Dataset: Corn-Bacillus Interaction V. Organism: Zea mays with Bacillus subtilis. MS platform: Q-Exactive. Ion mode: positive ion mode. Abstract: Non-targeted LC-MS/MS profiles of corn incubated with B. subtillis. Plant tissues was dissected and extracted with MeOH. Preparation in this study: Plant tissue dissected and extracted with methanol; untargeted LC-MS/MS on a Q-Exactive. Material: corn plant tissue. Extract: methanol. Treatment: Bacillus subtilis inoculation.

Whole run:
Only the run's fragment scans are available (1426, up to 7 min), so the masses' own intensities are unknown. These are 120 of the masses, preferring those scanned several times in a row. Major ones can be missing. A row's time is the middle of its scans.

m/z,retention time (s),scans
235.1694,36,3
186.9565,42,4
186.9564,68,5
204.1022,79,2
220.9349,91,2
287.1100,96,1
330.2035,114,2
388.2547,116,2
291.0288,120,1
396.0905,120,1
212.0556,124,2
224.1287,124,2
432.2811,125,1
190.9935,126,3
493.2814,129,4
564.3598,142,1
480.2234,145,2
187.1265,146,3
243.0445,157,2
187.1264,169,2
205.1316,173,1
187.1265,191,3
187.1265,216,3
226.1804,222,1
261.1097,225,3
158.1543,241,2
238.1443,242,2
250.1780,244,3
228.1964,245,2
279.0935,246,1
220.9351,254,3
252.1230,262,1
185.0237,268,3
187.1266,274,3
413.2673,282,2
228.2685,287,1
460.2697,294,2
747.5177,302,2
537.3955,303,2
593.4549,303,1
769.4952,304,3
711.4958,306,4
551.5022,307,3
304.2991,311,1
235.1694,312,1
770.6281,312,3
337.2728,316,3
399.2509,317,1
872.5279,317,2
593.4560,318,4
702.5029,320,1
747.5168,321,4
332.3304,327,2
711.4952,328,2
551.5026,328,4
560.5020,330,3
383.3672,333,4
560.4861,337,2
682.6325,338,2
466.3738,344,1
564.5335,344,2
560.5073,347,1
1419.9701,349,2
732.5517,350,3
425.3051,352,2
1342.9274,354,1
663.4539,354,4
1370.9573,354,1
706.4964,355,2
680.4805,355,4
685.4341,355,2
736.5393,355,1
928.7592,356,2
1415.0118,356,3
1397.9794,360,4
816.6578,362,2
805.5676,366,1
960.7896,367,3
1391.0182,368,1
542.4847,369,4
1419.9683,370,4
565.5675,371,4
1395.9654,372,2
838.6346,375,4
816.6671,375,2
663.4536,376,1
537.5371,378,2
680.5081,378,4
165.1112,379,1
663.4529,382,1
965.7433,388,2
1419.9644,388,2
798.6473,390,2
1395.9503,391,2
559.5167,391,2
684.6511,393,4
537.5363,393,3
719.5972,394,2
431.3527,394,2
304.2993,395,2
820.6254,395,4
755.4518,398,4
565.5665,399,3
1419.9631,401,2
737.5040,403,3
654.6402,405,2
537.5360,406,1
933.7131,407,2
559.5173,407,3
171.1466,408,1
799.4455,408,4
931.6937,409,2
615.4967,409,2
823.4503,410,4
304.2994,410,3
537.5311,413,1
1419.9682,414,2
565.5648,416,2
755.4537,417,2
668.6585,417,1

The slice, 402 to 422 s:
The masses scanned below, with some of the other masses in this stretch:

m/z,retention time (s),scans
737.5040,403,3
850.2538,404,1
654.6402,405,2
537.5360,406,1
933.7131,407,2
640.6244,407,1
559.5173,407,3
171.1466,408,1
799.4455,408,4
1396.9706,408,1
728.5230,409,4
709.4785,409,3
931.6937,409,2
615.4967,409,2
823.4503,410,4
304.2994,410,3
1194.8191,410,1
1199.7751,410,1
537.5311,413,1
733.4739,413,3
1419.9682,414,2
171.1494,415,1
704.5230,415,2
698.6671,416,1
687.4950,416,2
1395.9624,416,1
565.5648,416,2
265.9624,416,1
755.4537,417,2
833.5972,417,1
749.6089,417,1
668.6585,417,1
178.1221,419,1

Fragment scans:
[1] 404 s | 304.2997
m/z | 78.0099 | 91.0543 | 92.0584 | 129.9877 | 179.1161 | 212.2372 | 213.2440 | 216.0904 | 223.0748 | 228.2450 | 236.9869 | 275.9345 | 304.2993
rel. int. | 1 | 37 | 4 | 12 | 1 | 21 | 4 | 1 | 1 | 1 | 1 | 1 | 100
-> [M]+ of C21H38N: Benzododecinium, CCCCCCCCCCCC[N+](C)(C)Cc1ccccc1, or an isomer much like it. (p = 0.92).
Peaks: 91.0543 C7H7+; 212.2372 C14H30N+ (loss of C7H8); 304.2993 C21H38N+ precursor

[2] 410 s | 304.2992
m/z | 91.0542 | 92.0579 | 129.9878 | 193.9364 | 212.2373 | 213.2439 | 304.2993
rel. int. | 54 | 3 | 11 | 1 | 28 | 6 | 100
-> [M]+ of C21H38N: Benzododecinium, CCCCCCCCCCCC[N+](C)(C)Cc1ccccc1, or an isomer much like it. (p = 0.93).
Peaks: 91.0542 C7H7+; 212.2373 C14H30N+ (loss of C7H8); 304.2993 C21H38N+ precursor

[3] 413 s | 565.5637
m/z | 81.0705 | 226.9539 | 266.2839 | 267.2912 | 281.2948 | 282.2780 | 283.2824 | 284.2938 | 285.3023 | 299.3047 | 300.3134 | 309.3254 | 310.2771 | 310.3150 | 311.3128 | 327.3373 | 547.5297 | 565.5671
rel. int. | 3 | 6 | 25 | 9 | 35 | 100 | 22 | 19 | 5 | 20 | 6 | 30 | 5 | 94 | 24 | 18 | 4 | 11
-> Likely N-[2-(hexadecanoylamino)ethyl]octadecanamide, CCCCCCCCCCCCCCCCCC(=O)NCCNC(=O)CCCCCCCCCCCCCCC or a close isomer (C36H72N2O2, [M+H]+). (p = 0.72).
Peaks: 266.2839 C18H36N+; 281.2948 C18H37N2+; 282.2780 C18H36NO+; 284.2938 C18H38NO+; 299.3047 C18H39N2O+; 309.3254 C20H41N2+; 327.3373 C20H43N2O+; 565.5671 C36H73N2O2+ precursor

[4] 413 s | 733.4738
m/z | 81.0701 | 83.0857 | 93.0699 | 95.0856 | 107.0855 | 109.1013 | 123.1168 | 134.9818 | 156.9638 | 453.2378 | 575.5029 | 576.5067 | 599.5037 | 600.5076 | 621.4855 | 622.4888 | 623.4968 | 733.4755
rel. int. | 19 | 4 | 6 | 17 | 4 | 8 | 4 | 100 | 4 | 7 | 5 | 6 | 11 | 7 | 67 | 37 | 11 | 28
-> [M+Na]+ of C40H71O8P; a weak lead is CCCCCC=CCC=CCCCCCCCC(=O)OCC(COP(=O)(O)OC)OC(=O)CCCCCCCC=CCC=CCCCCC or something close to it. This scan alone may not settle the call. (p = 0.56).
Peaks: 81.0701 C6H9+; 93.0699 C7H9+; 95.0856 C7H11+; 109.1013 C8H13+; 123.1168 C9H15+; 134.9818 CH5NaO4P+; 733.4755 C40H71NaO8P+ precursor

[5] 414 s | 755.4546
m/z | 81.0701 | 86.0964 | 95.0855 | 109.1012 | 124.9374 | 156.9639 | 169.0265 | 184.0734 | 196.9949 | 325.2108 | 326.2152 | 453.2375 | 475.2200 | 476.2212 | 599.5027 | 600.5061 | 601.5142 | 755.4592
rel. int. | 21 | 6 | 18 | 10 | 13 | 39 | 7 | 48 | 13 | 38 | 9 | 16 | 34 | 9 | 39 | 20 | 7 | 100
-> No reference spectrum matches. Formula: undetermined. Low-mass fragments fit 109.1012 C8H13+, 95.0855 C7H11+, 86.0964 C5H12N+, 81.0701 C6H9+.

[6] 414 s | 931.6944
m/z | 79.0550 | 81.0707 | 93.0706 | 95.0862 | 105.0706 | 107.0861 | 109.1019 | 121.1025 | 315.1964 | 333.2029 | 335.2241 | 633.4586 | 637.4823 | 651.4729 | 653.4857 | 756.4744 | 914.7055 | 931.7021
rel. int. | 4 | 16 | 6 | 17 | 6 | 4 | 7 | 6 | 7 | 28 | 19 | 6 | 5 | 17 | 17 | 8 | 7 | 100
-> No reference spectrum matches. Formula: undetermined. Low-mass fragments fit 109.1019 C8H13+, 107.0861 C8H11+, 105.0706 C8H9+, 95.0862 C7H11+, 93.0706 C7H9+, 81.0707 C6H9+, 79.0550 C6H7+.

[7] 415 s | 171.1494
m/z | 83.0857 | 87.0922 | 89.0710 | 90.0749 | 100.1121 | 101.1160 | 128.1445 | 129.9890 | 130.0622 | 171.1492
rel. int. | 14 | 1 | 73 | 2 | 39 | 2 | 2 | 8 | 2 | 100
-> C9H19N2O+; most likely C9H18N2O as [M+H]+. No structure assigned. (p = 0.97).
Candidates for C9H18N2O [M+H]+, with the chance of each: 24% 1-Cyclohexyl-3-ethylurea, CCNC(=O)NC1CCCCC1; 7% 2-amino-N-cyclohexylpropanamide, CC(N)C(=O)NC1CCCCC1; 69% none of these
Peaks: 83.0857 C6H11+ (loss of C3H8N2O); 89.0710 C3H9N2O+ (loss of C6H10); 100.1121 C6H14N+ (loss of C3H5NO); 171.1492 C9H19N2O+ precursor

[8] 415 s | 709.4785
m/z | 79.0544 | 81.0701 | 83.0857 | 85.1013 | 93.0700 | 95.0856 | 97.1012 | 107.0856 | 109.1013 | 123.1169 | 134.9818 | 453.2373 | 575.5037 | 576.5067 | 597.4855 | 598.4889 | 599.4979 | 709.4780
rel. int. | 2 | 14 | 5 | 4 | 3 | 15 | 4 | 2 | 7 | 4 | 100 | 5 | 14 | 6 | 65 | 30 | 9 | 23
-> C38H71NaO8P+; most likely C38H71O8P as [M+Na]+. No structure assigned. (p = 0.96).
Peaks: 81.0701 C6H9+; 83.0857 C6H11+; 95.0856 C7H11+; 109.1013 C8H13+; 134.9818 CH5NaO4P+; 453.2373 C22H39NaO6P+; 599.4979 C37H68NaO4+; 709.4780 C38H71NaO8P+ precursor

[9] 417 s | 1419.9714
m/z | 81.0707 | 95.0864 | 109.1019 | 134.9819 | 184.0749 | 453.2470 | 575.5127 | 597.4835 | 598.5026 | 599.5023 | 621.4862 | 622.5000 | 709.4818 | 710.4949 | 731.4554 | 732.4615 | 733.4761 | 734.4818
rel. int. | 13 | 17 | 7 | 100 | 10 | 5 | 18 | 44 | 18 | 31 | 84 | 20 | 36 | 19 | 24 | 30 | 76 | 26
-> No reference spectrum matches. Formula: undetermined. Low-mass fragments fit 109.1019 C8H13+, 95.0864 C7H11+, 81.0707 C6H9+.

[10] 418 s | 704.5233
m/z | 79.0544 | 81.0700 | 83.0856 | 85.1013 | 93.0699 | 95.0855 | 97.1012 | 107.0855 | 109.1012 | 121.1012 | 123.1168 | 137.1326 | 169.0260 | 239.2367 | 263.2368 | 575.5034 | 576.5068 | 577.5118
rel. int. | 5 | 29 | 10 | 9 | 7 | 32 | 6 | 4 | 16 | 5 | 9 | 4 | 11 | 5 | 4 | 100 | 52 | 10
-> Ion formula C38H75NO8P+; adduct and structure open. (p = 1.00). Class: Glycerophospholipids.
Peaks: 79.0544 C6H7+; 81.0700 C6H9+; 83.0856 C6H11+; 85.1013 C6H13+; 93.0699 C7H9+; 95.0855 C7H11+; 97.1012 C7H13+; 107.0855 C8H11+; 109.1012 C8H13+; 121.1012 C9H13+; 123.1168 C9H15+; 169.0260 C4H10O5P+; 239.2367 C16H31O+; 263.2368 C18H31O+; 575.5034 C37H67O4+

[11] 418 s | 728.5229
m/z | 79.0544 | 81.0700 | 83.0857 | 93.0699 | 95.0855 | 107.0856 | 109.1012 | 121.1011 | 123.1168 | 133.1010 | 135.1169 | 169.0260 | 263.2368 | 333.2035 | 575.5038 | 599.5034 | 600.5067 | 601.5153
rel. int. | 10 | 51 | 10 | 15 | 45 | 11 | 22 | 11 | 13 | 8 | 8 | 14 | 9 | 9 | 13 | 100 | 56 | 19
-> Likely CCCCCC=CCC=CCCCCCCCC(=O)OCC(COP(=O)(O)OC)OC(=O)CCCCCCCC=CCC=CCCCCC or a close isomer (C40H71O8P, [M+NH4]+). (p = 0.72).
Peaks: 79.0544 C6H7+; 81.0700 C6H9+; 83.0857 C6H11+; 93.0699 C7H9+; 95.0855 C7H11+; 107.0856 C8H11+; 109.1012 C8H13+; 121.1011 C9H13+; 123.1168 C9H15+; 133.1010 C10H13+; 135.1169 C10H15+; 169.0260 C4H10O5P+; 263.2368 C18H31O+; 575.5038 C37H67O4+; 599.5034 C39H67O4+

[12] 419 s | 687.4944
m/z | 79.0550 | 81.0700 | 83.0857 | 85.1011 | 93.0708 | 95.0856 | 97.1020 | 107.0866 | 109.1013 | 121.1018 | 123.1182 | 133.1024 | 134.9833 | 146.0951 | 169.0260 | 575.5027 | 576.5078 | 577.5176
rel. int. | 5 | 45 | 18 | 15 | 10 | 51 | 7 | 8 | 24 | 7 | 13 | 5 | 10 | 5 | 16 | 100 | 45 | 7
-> C38H72O8P+; most likely C38H71O8P as [M+H]+. No structure assigned. (p = 0.97).
Peaks: 79.0550 C6H7+; 81.0700 C6H9+; 83.0857 C6H11+; 85.1011 C6H13+; 93.0708 C7H9+; 95.0856 C7H11+; 97.1020 C7H13+; 107.0866 C8H11+; 109.1013 C8H13+; 121.1018 C9H13+; 134.9833 C3H4O4P+; 169.0260 C4H10O5P+; 575.5027 C37H67O4+; 577.5176 C37H69O4+

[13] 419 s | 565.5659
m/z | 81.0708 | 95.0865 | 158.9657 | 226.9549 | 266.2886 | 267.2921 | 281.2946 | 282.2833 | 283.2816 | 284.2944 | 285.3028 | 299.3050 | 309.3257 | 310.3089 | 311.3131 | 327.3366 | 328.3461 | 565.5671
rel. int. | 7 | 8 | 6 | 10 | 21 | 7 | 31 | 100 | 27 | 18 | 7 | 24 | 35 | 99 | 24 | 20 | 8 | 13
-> Ion formula C36H73N2O2+; adduct and structure open. (p = 1.00).
Peaks: 81.0708 C6H9+; 95.0865 C7H11+; 281.2946 C18H37N2+; 284.2944 C18H38NO+; 299.3050 C18H39N2O+; 309.3257 C20H41N2+; 310.3089 C20H40NO+; 327.3366 C20H43N2O+; 565.5671 C36H73N2O2+ precursor

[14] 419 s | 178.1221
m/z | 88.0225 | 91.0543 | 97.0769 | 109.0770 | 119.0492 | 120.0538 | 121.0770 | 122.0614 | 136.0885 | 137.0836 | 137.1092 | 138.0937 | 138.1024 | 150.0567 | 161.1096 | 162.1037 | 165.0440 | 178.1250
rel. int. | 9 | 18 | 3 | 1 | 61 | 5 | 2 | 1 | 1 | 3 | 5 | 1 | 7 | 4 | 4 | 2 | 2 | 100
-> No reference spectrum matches. Ranked ion formulas (unconfirmed): C11H16NO+ 0.18. Losses from the precursor: C3H9N to 119.0492. Low-mass fragments fit 138.1024 C7H12N3+, 91.0543 C7H7+.

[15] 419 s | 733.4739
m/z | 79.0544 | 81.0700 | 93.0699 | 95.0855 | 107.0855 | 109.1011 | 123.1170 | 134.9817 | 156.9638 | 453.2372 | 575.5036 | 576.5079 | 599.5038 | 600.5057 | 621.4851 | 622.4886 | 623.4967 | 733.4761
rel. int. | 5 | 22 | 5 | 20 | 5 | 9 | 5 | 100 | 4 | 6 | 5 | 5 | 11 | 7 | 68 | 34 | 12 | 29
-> [M+Na]+ of C40H71O8P; a weak lead is CCCCCC=CCC=CCCCCCCCC(=O)OCC(COP(=O)(O)OC)OC(=O)CCCCCCCC=CCC=CCCCCC or something close to it. This scan alone may not settle the call. (p = 0.56).
Peaks: 79.0544 C6H7+; 81.0700 C6H9+; 93.0699 C7H9+; 95.0855 C7H11+; 107.0855 C8H11+; 109.1011 C8H13+; 123.1170 C9H15+; 134.9817 CH5NaO4P+; 453.2372 C22H39NaO6P+; 733.4761 C40H71NaO8P+ precursor

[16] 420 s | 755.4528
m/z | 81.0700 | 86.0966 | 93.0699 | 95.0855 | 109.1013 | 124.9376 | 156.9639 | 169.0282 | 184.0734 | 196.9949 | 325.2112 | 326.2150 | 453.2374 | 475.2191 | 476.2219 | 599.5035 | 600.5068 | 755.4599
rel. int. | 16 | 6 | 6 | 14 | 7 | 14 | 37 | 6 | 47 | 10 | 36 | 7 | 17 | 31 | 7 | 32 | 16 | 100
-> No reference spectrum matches. Formula: undetermined. Low-mass fragments fit 109.1013 C8H13+, 95.0855 C7H11+, 93.0699 C7H9+, 86.0966 C5H12N+, 81.0700 C6H9+.

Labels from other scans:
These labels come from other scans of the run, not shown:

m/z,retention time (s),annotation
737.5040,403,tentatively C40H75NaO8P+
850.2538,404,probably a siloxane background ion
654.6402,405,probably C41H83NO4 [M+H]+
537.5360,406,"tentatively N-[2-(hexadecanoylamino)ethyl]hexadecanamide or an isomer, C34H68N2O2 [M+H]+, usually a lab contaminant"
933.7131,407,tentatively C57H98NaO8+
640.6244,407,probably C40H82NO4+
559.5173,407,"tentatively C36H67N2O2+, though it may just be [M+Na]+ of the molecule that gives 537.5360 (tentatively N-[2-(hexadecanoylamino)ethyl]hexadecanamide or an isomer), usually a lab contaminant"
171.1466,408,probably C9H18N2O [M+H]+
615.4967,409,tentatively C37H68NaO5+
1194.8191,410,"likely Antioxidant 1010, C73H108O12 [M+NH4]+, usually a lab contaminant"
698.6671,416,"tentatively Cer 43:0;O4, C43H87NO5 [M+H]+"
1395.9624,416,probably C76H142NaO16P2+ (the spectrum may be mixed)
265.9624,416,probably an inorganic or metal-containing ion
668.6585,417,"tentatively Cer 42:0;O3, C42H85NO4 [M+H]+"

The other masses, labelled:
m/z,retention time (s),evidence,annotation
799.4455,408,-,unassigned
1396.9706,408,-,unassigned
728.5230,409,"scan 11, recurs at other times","likely CCCCCC=CCC=CCCCCCCCC(=O)OCC(COP(=O)(O)OC)OC(=O)CCCCCCCC=CCC=CCCCCC or an isomer, C40H71O8P [M+NH4]+ (perhaps background, or a peak's tail)"
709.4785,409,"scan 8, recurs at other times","probably C38H71O8P [M+Na]+ (perhaps background, or a peak's tail)"
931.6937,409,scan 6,unassigned
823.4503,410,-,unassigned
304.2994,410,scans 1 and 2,"Benzododecinium or an isomer, C21H38N [M]+, usually a lab contaminant"
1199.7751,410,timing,"probably [M+Na]+ of the molecule that gives 1194.8191 (likely Antioxidant 1010), usually a lab contaminant"
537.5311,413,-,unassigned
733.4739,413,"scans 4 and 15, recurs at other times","tentatively CCCCCC=CCC=CCCCCCCCC(=O)OCC(COP(=O)(O)OC)OC(=O)CCCCCCCC=CCC=CCCCCC or an isomer, C40H71O8P [M+Na]+ (perhaps background, or a peak's tail)"
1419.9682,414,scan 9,unassigned
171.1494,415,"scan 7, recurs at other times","probably C9H18N2O [M+H]+ (perhaps background, or a peak's tail)"
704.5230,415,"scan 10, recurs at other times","C38H75NO8P+ (perhaps background, or a peak's tail)"
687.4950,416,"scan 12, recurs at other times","probably C38H71O8P [M+H]+ (perhaps background, or a peak's tail)"
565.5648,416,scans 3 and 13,"likely N-[2-(hexadecanoylamino)ethyl]octadecanamide or an isomer, C36H72N2O2 [M+H]+, usually a lab contaminant"
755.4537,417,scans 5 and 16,unassigned
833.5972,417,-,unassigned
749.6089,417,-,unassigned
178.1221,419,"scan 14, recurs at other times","unassigned (perhaps background, or a peak's tail)"

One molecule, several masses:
- At 410 s, 2 masses probably come from one molecule, likely Antioxidant 1010 (C73H108O12), usually a lab contaminant: 1194.8191 [M+NH4]+ and 1199.7751 [M+Na]+.